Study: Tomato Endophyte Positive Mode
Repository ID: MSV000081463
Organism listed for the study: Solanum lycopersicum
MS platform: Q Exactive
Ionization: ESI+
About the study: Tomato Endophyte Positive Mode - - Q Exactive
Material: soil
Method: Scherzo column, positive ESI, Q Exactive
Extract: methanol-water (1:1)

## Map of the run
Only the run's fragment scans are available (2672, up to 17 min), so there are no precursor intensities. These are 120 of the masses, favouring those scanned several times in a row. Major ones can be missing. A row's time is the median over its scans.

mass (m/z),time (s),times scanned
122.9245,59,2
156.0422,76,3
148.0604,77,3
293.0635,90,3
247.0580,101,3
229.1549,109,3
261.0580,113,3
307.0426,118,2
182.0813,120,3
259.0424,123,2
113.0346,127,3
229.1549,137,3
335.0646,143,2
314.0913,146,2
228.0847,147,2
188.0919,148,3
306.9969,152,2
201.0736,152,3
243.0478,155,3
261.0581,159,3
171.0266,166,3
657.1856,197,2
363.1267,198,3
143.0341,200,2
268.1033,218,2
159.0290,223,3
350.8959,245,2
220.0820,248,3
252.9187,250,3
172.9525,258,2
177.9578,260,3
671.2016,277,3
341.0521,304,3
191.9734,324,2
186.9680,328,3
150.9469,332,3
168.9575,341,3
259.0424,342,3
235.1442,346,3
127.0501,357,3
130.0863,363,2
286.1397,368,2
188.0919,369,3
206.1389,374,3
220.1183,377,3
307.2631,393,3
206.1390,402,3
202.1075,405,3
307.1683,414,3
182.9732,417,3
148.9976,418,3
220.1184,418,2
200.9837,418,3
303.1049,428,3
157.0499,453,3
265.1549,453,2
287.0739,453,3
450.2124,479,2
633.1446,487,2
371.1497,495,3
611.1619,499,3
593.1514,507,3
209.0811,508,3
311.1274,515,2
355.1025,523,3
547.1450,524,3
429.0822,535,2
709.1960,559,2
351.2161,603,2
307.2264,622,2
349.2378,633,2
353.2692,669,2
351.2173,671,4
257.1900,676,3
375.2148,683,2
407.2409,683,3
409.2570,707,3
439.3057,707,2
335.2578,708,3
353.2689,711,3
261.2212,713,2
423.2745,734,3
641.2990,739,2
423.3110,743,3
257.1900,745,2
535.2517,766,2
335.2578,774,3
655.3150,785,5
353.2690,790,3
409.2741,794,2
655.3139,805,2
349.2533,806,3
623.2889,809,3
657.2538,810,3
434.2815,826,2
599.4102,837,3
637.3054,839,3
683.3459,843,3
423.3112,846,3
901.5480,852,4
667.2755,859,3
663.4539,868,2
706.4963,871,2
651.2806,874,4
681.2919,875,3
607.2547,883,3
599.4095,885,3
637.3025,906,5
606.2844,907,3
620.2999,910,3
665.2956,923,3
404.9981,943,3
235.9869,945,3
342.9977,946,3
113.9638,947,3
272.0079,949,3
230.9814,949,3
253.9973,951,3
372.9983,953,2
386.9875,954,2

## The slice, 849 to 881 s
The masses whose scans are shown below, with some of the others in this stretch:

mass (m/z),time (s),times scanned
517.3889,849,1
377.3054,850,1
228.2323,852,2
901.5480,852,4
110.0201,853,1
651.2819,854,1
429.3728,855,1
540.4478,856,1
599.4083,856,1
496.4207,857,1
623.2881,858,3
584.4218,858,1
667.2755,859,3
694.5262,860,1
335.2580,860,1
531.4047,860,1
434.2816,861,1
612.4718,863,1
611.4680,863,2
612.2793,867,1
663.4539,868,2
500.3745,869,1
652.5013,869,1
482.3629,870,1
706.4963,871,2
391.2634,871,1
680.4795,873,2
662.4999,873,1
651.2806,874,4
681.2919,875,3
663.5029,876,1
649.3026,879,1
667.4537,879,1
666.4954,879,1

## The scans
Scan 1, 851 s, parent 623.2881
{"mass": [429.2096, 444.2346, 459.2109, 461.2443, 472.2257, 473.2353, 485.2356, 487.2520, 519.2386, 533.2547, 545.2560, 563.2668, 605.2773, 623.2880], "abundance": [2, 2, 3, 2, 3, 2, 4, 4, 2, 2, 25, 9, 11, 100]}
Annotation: C36H39N4O6+; most likely C36H38N4O6 as [M+H]+. No structure assigned. Likely class: Tetrapyrroles and derivatives.
Candidates for C36H38N4O6 [M+H]+, with the chance of each:
- C=Cc1c(C)c2cc3nc(cc4nc(cc5[nH]c(cc1[nH]2)c(C)c5CCC(=O)O)C(CCC(=O)O)=C4C)C(C)=C3C(C)OC(C)=O (0.10)
- C=Cc1c(C)c2cc3nc(cc4nc(cc5[nH]c(cc1[nH]2)c(C)c5C(C)OC(C)=O)C(C)=C4CCC(=O)O)C(CCC(=O)O)=C3C (0.05)
- something else (0.85)
Assigned peaks:
- m/z 444.2346 C32H30NO+ (loss of C4H9N3O5)
- m/z 461.2443 C28H33N2O4+ (loss of C8H6N2O2)
- m/z 473.2353 C31H29N4O+ (loss of C5H10O5)
- m/z 519.2386 C32H31N4O3+ (loss of C4H8O3)
- m/z 533.2547 C33H33N4O3+ (loss of C3H6O3)
- m/z 545.2560 C34H33N4O3+ (loss of C2H6O3)
- m/z 563.2668 C34H35N4O4+ (loss of C2H4O2)
- m/z 605.2773 C36H37N4O5+ (loss of H2O)
- m/z 623.2880 precursor

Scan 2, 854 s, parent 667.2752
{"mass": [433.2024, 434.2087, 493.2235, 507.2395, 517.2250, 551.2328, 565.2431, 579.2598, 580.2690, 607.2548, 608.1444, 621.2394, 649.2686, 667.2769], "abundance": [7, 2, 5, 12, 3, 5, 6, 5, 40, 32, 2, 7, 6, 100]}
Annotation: C37H39N4O8+; most likely C37H38N4O8 as [M+H]+. No structure assigned.
Candidates for C37H38N4O8 [M+H]+, with the chance of each:
- CCC1=C(C)C2=NC1=CC1=C(C)C3=C(O)C(C)(C(=O)OC)C(=C4NC(=CC5=NC(=C2)C(C(=O)C(=O)OC)=C5C)C(C)C4CCC(=O)O)C3=N1 (in silico) (0.04)
- CCOC(=O)CCC1C2=NC(=CC3=NC(=CC4=NC(=CC5=NC6=C2C(O)(C(=O)OC)OC(=O)C6=C5C)C(CC)=C4C)C(C(C)=O)=C3C)C1C (in silico) (0.03)
- CCOC(=O)CCC1C2=NC(=CC3=NC(=CC4=NC(=CC5=NC6=C2C(O)(C(=O)OC)C(=O)C6=C5C=O)C(CC)C4C)C(C(C)=O)=C3C)C1C (in silico) (0.03)
- something else (0.90)
Assigned peaks:
- m/z 551.2328 C34H33NO6+•
- m/z 579.2598 C34H35N4O5+ (loss of C3H4O3)
- m/z 607.2548 C35H35N4O6+ (loss of C2H4O2)
- m/z 649.2686 C37H37N4O7+ (loss of H2O)
- m/z 667.2769 precursor

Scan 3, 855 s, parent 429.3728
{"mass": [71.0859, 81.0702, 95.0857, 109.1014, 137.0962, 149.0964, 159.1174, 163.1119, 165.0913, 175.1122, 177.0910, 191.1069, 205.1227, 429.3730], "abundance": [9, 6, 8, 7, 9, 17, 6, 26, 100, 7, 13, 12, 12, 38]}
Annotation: Ion formula C29H49O2+; adduct and structure open. Likely class: Prenol lipids.
Assigned peaks:
- m/z 71.0859 C5H11+
- m/z 81.0702 C6H9+
- m/z 95.0857 C7H11+
- m/z 109.1014 C8H13+
- m/z 137.0962 C9H13O+
- m/z 149.0964 C10H13O+
- m/z 159.1174 C12H15+
- m/z 163.1119 C11H15O+
- m/z 165.0913 C10H13O2+
- m/z 175.1122 C12H15O+
- m/z 177.0910 C11H13O2+
- m/z 191.1069 C12H15O2+
- m/z 205.1227 C13H17O2+
- m/z 429.3730 precursor

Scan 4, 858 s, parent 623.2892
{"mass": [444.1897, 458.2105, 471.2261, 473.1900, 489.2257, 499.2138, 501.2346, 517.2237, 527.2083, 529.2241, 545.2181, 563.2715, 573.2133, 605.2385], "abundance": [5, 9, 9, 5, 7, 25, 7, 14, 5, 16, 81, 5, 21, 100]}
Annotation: C36H39N4O6+; most likely C36H38N4O6 as [M+H]+. No structure assigned. Likely class: Tetrapyrroles and derivatives. A better scan would help confirm this.
Candidates for C36H38N4O6 [M+H]+, with the chance of each:
- C=Cc1c(C)c2cc3nc(cc4nc(cc5[nH]c(cc1[nH]2)c(C)c5CCC(=O)O)C(CCC(=O)O)=C4C)C(C)=C3C(C)OC(C)=O (0.07)
- C=Cc1c(C)c2cc3nc(cc4nc(cc5[nH]c(cc1[nH]2)c(C)c5C(C)OC(C)=O)C(C)=C4CCC(=O)O)C(CCC(=O)O)=C3C (0.04)
- something else (0.89)
Assigned peaks:
- m/z 499.2138 C31H31O6+ (loss of C5H8N4)
- m/z 517.2237 C32H29N4O3+ (loss of C4H10O3)
- m/z 527.2083 C33H27N4O3+
- m/z 529.2241 C33H29N4O3+
- m/z 545.2181 C33H29N4O4+

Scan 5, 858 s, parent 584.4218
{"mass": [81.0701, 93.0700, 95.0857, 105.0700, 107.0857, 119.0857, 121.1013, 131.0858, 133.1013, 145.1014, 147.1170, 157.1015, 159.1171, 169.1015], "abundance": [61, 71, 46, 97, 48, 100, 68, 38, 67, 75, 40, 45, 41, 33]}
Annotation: Fragments with one fitting formula: 169.1015 C13H13+, 159.1171 C12H15+, 157.1015 C12H13+, 147.1170 C11H15+, 145.1014 C11H13+, 133.1013 C10H13+, 131.0858 C10H11+, 121.1013 C9H13+, 119.0857 C9H11+, 107.0857 C8H11+, 105.0700 C8H9+, 95.0857 C7H11+, 93.0700 C7H9+, 81.0701 C6H9+. Ranked ion formulas (unconfirmed): C38H54N3O2+ 0.24. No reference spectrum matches.

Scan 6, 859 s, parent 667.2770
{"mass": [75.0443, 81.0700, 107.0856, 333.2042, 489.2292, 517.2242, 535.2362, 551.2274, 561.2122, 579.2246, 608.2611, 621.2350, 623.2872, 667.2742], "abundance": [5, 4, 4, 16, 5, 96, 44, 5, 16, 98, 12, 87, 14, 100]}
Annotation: Best ion formula, uncertain: C37H39N4O8+. A better scan would help confirm this.
Assigned peaks:
- m/z 75.0443 C3H7O2+
- m/z 81.0700 C6H9+
- m/z 107.0856 C8H11+
- m/z 333.2042 C18H27N3O3+•
- m/z 535.2362 C32H31N4O4+ (loss of C5H8O4)
- m/z 561.2122 C33H29N4O5+ (loss of C4H10O3)
- m/z 579.2246 C33H31N4O6+ (loss of C4H8O2)
- m/z 608.2611 C35H36N4O6+•
- m/z 621.2350 C35H33N4O7+ (loss of C2H6O)
- m/z 623.2872 C36H39N4O6+ (loss of CO2)
- m/z 667.2742 precursor

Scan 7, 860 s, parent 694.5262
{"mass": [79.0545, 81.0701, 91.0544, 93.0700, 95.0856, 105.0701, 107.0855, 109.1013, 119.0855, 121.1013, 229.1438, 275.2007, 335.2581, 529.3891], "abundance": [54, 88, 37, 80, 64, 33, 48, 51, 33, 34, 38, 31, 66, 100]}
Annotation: Best ion formula, uncertain: C40H72NO8+. A better scan would help confirm this.
Assigned peaks:
- m/z 79.0545 C6H7+
- m/z 81.0701 C6H9+
- m/z 91.0544 C7H7+
- m/z 93.0700 C7H9+
- m/z 95.0856 C7H11+
- m/z 105.0701 C8H9+
- m/z 107.0855 C8H11+
- m/z 109.1013 C8H13+
- m/z 119.0855 C9H11+
- m/z 121.1013 C9H13+
- m/z 229.1438 C12H21O4+
- m/z 275.2007 C18H27O2+
- m/z 335.2581 C21H35O3+

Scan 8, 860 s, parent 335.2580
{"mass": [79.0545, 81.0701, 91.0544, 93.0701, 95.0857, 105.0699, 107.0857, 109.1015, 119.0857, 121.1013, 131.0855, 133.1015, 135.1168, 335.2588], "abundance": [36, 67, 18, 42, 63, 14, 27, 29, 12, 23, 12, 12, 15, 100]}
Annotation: Ion formula C21H35O3+; adduct and structure open. May be an in-source fragment.
Assigned peaks:
- m/z 79.0545 C6H7+
- m/z 81.0701 C6H9+
- m/z 91.0544 C7H7+
- m/z 93.0701 C7H9+
- m/z 95.0857 C7H11+
- m/z 105.0699 C8H9+
- m/z 107.0857 C8H11+
- m/z 109.1015 C8H13+
- m/z 119.0857 C9H11+
- m/z 121.1013 C9H13+
- m/z 131.0855 C10H11+
- m/z 133.1015 C10H13+
- m/z 135.1168 C10H15+
- m/z 335.2588 precursor

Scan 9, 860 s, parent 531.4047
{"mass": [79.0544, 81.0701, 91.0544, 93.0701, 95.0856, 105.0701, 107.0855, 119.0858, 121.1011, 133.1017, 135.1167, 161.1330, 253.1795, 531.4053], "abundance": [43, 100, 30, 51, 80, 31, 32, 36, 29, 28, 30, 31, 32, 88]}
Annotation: Ion formula C33H55O5+; adduct and structure open.
Assigned peaks:
- m/z 79.0544 C6H7+
- m/z 81.0701 C6H9+
- m/z 91.0544 C7H7+
- m/z 93.0701 C7H9+
- m/z 95.0856 C7H11+
- m/z 105.0701 C8H9+
- m/z 107.0855 C8H11+
- m/z 119.0858 C9H11+
- m/z 121.1011 C9H13+
- m/z 133.1017 C10H13+
- m/z 135.1167 C10H15+
- m/z 161.1330 C12H17+
- m/z 253.1795 C15H25O3+
- m/z 531.4053 precursor

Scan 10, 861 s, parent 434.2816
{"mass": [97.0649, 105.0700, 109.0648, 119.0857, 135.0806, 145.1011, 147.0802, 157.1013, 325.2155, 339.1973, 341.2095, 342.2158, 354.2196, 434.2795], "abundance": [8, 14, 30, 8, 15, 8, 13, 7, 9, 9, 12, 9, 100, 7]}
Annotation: Fragments with one fitting formula: 157.1013 C12H13+, 145.1011 C11H13+, 135.0806 C9H11O+, 119.0857 C9H11+, 109.0648 C7H9O+, 105.0700 C8H9+, 97.0649 C6H9O+. Ranked ion formulas (unconfirmed): C27H36N3O2+ 0.16. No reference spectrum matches.

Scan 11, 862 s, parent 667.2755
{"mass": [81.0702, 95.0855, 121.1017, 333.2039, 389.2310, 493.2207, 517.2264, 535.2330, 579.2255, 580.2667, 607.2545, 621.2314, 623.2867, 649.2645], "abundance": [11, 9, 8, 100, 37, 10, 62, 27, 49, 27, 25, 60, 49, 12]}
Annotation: C37H39N4O8+; most likely C37H38N4O8 as [M+H]+. No structure assigned. Likely class: Tetrapyrroles and derivatives. A better scan would help confirm this.
Assigned peaks:
- m/z 81.0702 C6H9+
- m/z 95.0855 C7H11+
- m/z 121.1017 C9H13+
- m/z 579.2255 C33H31N4O6+ (loss of C4H8O2)
- m/z 607.2545 C35H35N4O6+ (loss of C2H4O2)
- m/z 623.2867 C36H39N4O6+ (loss of CO2)
- m/z 649.2645 C37H37N4O7+ (loss of H2O)

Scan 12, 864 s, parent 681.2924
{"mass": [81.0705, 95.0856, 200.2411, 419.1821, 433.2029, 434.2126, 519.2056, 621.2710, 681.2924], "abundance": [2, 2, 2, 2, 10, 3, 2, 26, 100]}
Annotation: Losses from the precursor: C2H4O2 to 621.2710. Fragments with one fitting formula: 95.0856 C7H11+, 81.0705 C6H9+. No confident formula. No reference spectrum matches.

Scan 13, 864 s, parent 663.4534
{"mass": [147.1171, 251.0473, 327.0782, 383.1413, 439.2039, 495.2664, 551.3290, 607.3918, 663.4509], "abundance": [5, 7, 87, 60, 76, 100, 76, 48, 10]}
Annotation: Losses from the precursor: C4H8 to 607.3918. Ranked ion formulas (unconfirmed): C42H64O4P+ 0.41; C44H59N2O3+ 0.08. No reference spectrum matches.

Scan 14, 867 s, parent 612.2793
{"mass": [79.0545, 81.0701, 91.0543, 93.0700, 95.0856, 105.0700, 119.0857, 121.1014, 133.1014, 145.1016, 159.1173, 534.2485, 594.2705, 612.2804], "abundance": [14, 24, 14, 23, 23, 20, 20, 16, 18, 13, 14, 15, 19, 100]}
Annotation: Losses from the precursor: H2O to 594.2705. Fragments with one fitting formula: 159.1173 C12H15+, 145.1016 C11H13+, 133.1014 C10H13+, 121.1014 C9H13+, 119.0857 C9H11+, 105.0700 C8H9+, 95.0856 C7H11+, 93.0700 C7H9+, 91.0543 C7H7+, 81.0701 C6H9+, 79.0545 C6H7+. Commonly read as 91.0543 (benzyl or tropylium), though other structures fit. Ranked ion formulas (unconfirmed): C33H42NO10+ 0.42; C26H47NO13P+ 0.40; C31H43NNaO10+ 0.15. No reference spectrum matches.

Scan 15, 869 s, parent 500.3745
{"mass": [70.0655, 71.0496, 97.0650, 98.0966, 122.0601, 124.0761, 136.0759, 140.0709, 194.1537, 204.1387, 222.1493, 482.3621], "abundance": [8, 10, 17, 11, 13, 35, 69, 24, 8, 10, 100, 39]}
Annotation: Ion formula C31H50NO4+; adduct and structure open.
Assigned peaks:
- m/z 70.0655 C4H8N+
- m/z 71.0496 C4H7O+
- m/z 97.0650 C6H9O+
- m/z 98.0966 C6H12N+
- m/z 122.0601 C7H8NO+
- m/z 124.0761 C7H10NO+
- m/z 136.0759 C8H10NO+
- m/z 140.0709 C7H10NO2+
- m/z 194.1537 C12H20NO+
- m/z 204.1387 C13H18NO+
- m/z 222.1493 C13H20NO2+
- m/z 482.3621 C31H48NO3+ (loss of H2O)

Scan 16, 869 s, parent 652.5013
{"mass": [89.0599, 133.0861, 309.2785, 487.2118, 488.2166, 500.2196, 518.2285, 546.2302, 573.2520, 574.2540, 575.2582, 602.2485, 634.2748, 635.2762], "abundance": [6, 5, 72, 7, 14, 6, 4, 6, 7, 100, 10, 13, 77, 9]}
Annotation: Best ion formula, uncertain: C34H70NO10+. A better scan would help confirm this. Some main peaks are unassigned, so the spectrum may be mixed.

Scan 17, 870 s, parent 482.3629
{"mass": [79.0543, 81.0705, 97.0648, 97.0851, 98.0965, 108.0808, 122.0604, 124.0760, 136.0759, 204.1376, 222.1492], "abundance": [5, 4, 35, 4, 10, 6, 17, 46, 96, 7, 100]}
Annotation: Best ion formula, uncertain: C31H48NO3+. This ion alone may not settle the call.
Assigned peaks:
- m/z 79.0543 C6H7+
- m/z 81.0705 C6H9+
- m/z 97.0648 C6H9O+
- m/z 98.0965 C6H12N+
- m/z 108.0808 C7H10N+
- m/z 122.0604 C7H8NO+
- m/z 124.0760 C7H10NO+
- m/z 136.0759 C8H10NO+
- m/z 204.1376 C13H18NO+
- m/z 222.1492 C13H20NO2+

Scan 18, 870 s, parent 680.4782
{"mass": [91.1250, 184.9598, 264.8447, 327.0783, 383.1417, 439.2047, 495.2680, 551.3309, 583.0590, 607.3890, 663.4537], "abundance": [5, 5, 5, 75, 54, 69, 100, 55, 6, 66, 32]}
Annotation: Likely Tris(2,4-di-tert-butylphenyl)phosphate, CC(C)(C)c1ccc(OP(=O)(Oc2ccc(C(C)(C)C)cc2C(C)(C)C)Oc2ccc(C(C)(C)C)cc2C(C)(C)C)c(C(C)(C)C)c1 (C42H63O4P, [M+NH4]+). Likely class: Organic phosphoric acids and derivatives.
Candidates for C42H63O4P [M+NH4]+, with the chance of each:
- Tris(2,4-di-tert-butylphenyl)phosphate, CC(C)(C)c1ccc(OP(=O)(Oc2ccc(C(C)(C)C)cc2C(C)(C)C)Oc2ccc(C(C)(C)C)cc2C(C)(C)C)c(C(C)(C)C)c1 (0.83)
- something else (0.17)
Assigned peaks:
- m/z 327.0783 C18H16O4P+
- m/z 383.1417 C22H24O4P+
- m/z 439.2047 C26H32O4P+
- m/z 495.2680 C30H40O4P+ (loss of C12H27N)
- m/z 551.3309 C34H48O4P+ (loss of C8H19N)
- m/z 607.3890 C38H56O4P+ (loss of C4H11N)
- m/z 663.4537 C42H64O4P+ (loss of NH3)

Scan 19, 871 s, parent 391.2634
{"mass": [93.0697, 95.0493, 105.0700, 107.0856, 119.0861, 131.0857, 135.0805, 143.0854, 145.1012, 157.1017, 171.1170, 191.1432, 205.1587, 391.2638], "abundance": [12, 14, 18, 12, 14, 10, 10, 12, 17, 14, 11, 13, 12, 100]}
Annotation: Best ion formula, uncertain: C27H35O2+.
Assigned peaks:
- m/z 93.0697 C7H9+
- m/z 95.0493 C6H7O+
- m/z 105.0700 C8H9+
- m/z 107.0856 C8H11+
- m/z 119.0861 C9H11+
- m/z 131.0857 C10H11+
- m/z 135.0805 C9H11O+
- m/z 143.0854 C11H11+
- m/z 145.1012 C11H13+
- m/z 157.1017 C12H13+
- m/z 171.1170 C13H15+
- m/z 191.1432 C13H19O+
- m/z 205.1587 C14H21O+ (loss of C13H14O)
- m/z 391.2638 precursor

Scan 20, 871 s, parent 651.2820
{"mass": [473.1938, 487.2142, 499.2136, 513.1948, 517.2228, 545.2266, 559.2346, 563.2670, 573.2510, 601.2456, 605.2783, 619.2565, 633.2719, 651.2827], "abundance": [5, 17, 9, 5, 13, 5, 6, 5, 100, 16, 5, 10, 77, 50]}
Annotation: C37H39N4O7+; most likely C37H38N4O7 as [M+H]+. No structure assigned. Likely class: Tetrapyrroles and derivatives.
Assigned peaks:
- m/z 545.2266 C31H33N2O7+ (loss of C6H6N2)
- m/z 559.2346 C34H31N4O4+ (loss of C3H8O3)
- m/z 563.2670 C34H35N4O4+ (loss of C3H4O3)
- m/z 573.2510 C35H33N4O4+ (loss of C2H6O3)
- m/z 601.2456 C36H33N4O5+
- m/z 605.2783 C36H37N4O5+ (loss of CH2O2)
- m/z 619.2565 C36H35N4O6+ (loss of CH4O)
- m/z 633.2719 C37H37N4O6+ (loss of H2O)
- m/z 651.2827 precursor

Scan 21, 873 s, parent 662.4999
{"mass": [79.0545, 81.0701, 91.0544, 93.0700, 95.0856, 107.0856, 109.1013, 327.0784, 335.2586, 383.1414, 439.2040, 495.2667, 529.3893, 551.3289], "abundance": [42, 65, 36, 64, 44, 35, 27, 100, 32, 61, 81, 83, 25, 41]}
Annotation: Best ion formula, uncertain: C39H68NO7+. A better scan would help confirm this.
Assigned peaks:
- m/z 79.0545 C6H7+
- m/z 81.0701 C6H9+
- m/z 91.0544 C7H7+
- m/z 93.0700 C7H9+
- m/z 95.0856 C7H11+
- m/z 107.0856 C8H11+
- m/z 109.1013 C8H13+
- m/z 335.2586 C21H35O3+
- m/z 529.3893 C33H53O5+ (loss of C6H15NO2)

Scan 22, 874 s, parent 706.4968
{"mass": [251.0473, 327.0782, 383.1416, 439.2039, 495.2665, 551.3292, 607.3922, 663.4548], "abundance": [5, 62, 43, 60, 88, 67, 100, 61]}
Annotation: Ranked ion formulas (unconfirmed): C44H69NO4P+ 0.08. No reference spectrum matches.

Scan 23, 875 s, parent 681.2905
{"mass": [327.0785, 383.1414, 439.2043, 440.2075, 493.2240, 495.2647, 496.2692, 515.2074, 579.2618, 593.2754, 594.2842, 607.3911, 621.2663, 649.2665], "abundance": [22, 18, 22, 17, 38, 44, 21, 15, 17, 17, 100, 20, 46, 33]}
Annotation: Best ion formula, uncertain: C38H41N4O8+. Likely class: Tetrapyrroles and derivatives.
Assigned peaks:
- m/z 327.0785 C20H11N2O3+
- m/z 383.1414 C24H19N2O3+
- m/z 440.2075 C25H30NO6+
- m/z 495.2647 C32H35N2O3+ (loss of C6H6N2O5)
- m/z 579.2618 C34H35N4O5+ (loss of C4H6O3)
- m/z 593.2754 C35H37N4O5+ (loss of C3H4O3)
- m/z 649.2665 C37H37N4O7+ (loss of CH4O)

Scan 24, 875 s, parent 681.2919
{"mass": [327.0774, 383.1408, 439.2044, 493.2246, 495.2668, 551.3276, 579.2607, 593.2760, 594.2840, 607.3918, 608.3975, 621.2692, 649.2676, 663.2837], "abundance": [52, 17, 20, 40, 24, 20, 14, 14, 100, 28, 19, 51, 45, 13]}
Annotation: Best ion formula, uncertain: C38H41N4O8+. Likely class: Tetrapyrroles and derivatives.
Assigned peaks:
- m/z 327.0774 C20H11N2O3+
- m/z 383.1408 C24H19N2O3+
- m/z 579.2607 C34H35N4O5+ (loss of C4H6O3)
- m/z 593.2760 C35H37N4O5+ (loss of C3H4O3)
- m/z 621.2692 C36H37N4O6+ (loss of C2H4O2)
- m/z 649.2676 C37H37N4O7+ (loss of CH4O)
- m/z 663.2837 C38H39N4O7+ (loss of H2O)

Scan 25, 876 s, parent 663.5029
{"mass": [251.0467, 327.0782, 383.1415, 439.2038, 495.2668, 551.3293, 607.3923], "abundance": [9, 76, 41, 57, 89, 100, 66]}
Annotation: Best ion formula, uncertain: C39H68NO7+. The selected precursor is its M+1 isotope peak.

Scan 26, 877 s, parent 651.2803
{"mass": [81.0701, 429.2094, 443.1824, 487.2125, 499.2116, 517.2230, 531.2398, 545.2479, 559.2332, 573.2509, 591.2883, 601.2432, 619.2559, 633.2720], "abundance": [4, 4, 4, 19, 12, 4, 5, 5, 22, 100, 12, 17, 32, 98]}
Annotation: Best ion formula, uncertain: C37H39N4O7+. A better scan would help confirm this.
Assigned peaks:
- m/z 81.0701 C6H9+
- m/z 443.1824 C23H27N2O7+
- m/z 559.2332 C34H31N4O4+ (loss of C3H8O3)
- m/z 573.2509 C35H33N4O4+ (loss of C2H6O3)
- m/z 601.2432 C36H33N4O5+
- m/z 619.2559 C36H35N4O6+ (loss of CH4O)
- m/z 633.2720 C37H37N4O6+ (loss of H2O)

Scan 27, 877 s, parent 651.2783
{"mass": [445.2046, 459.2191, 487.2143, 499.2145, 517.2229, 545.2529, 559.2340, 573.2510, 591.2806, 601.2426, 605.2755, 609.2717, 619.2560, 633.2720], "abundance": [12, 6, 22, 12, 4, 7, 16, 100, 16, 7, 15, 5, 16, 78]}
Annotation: Best ion formula, uncertain: C37H39N4O7+. A better scan would help confirm this.
Assigned peaks:
- m/z 559.2340 C34H31N4O4+ (loss of C3H8O3)
- m/z 573.2510 C35H33N4O4+ (loss of C2H6O3)
- m/z 601.2426 C36H33N4O5+
- m/z 605.2755 C36H37N4O5+ (loss of CH2O2)
- m/z 609.2717 C35H37N4O6+ (loss of C2H2O)
- m/z 619.2560 C36H35N4O6+ (loss of CH4O)
- m/z 633.2720 C37H37N4O6+ (loss of H2O)

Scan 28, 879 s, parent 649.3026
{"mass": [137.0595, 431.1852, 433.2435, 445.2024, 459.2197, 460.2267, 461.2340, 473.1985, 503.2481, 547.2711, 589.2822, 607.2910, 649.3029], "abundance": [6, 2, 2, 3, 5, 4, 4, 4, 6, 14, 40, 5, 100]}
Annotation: Losses from the precursor: C2H2O to 607.2910, C2H4O2 to 589.2822. No confident formula. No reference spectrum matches.

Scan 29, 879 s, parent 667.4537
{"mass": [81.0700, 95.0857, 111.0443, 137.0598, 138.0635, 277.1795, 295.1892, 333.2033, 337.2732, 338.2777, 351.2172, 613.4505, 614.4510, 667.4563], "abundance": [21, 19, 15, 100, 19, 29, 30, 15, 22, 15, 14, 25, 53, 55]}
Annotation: Best ion formula, uncertain: C39H64NaO7+.
Assigned peaks:
- m/z 81.0700 C6H9+
- m/z 95.0857 C7H11+
- m/z 111.0443 C6H7O2+
- m/z 137.0598 C8H9O2+
- m/z 277.1795 C17H25O3+
- m/z 295.1892 C15H28NaO4+
- m/z 333.2033 C18H30NaO4+
- m/z 351.2172 C20H31O5+
- m/z 614.4510 C36H63NaO6+•
- m/z 667.4563 precursor

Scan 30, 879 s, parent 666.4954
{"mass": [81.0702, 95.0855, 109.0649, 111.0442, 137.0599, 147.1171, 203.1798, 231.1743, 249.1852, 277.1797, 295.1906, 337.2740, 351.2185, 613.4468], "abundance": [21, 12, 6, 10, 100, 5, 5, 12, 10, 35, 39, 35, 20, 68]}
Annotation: C38H68NO8+; most likely C38H64O8 as [M+NH4]+. No structure assigned.
Assigned peaks:
- m/z 81.0702 C6H9+
- m/z 95.0855 C7H11+
- m/z 109.0649 C7H9O+
- m/z 111.0442 C6H7O2+
- m/z 137.0599 C8H9O2+
- m/z 147.1171 C11H15+
- m/z 203.1798 C15H23+
- m/z 231.1743 C16H23O+
- m/z 249.1852 C16H25O2+
- m/z 277.1797 C17H25O3+
- m/z 295.1906 C17H27O4+
- m/z 337.2740 C21H37O3+
- m/z 351.2185 C20H31O5+
- m/z 613.4468 C38H61O6+ (loss of 2 H2O + NH3)

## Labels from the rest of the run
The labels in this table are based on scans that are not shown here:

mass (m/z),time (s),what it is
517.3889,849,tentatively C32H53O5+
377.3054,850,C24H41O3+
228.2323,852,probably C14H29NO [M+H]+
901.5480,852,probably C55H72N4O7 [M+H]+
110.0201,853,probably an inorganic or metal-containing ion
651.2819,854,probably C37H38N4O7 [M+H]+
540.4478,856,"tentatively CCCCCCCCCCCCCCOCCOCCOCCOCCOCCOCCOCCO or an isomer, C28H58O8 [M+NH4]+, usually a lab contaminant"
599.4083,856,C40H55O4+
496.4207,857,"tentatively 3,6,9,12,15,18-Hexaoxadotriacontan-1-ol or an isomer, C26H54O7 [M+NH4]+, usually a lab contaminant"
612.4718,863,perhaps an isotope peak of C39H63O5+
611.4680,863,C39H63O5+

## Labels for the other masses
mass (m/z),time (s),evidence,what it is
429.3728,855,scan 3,C29H49O2+
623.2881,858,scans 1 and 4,probably C36H38N4O6 [M+H]+
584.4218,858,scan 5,not assigned
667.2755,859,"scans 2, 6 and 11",probably C37H38N4O8 [M+H]+
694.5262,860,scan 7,tentatively C40H72NO8+
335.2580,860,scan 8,C21H35O3+
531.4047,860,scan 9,C33H55O5+
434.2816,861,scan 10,not assigned
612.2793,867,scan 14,not assigned
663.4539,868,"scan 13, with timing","probably [M+H]+ of the molecule that gives 680.4795 (likely Tris(2,4-di-tert-butylphenyl)phosphate), usually a lab contaminant"
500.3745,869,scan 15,C31H50NO4+
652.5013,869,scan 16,tentatively C34H70NO10+ (the spectrum may be mixed)
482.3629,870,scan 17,tentatively C31H48NO3+
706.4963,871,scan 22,not assigned
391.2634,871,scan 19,tentatively C27H35O2+
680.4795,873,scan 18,"likely Tris(2,4-di-tert-butylphenyl)phosphate, C42H63O4P [M+NH4]+, usually a lab contaminant"
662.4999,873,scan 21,tentatively C39H68NO7+
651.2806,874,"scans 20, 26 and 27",probably C37H38N4O7 [M+H]+
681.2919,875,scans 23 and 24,tentatively C38H41N4O8+
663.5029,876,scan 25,perhaps an isotope peak of C39H68NO7+
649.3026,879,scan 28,not assigned
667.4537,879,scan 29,tentatively C39H64NaO7+
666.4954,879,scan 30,probably C38H64O8 [M+NH4]+

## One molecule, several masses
- At 873 s, 2 masses probably come from one molecule, likely Tris(2,4-di-tert-butylphenyl)phosphate (C42H63O4P), usually a lab contaminant: 680.4795 [M+NH4]+ and 663.4539 [M+H]+.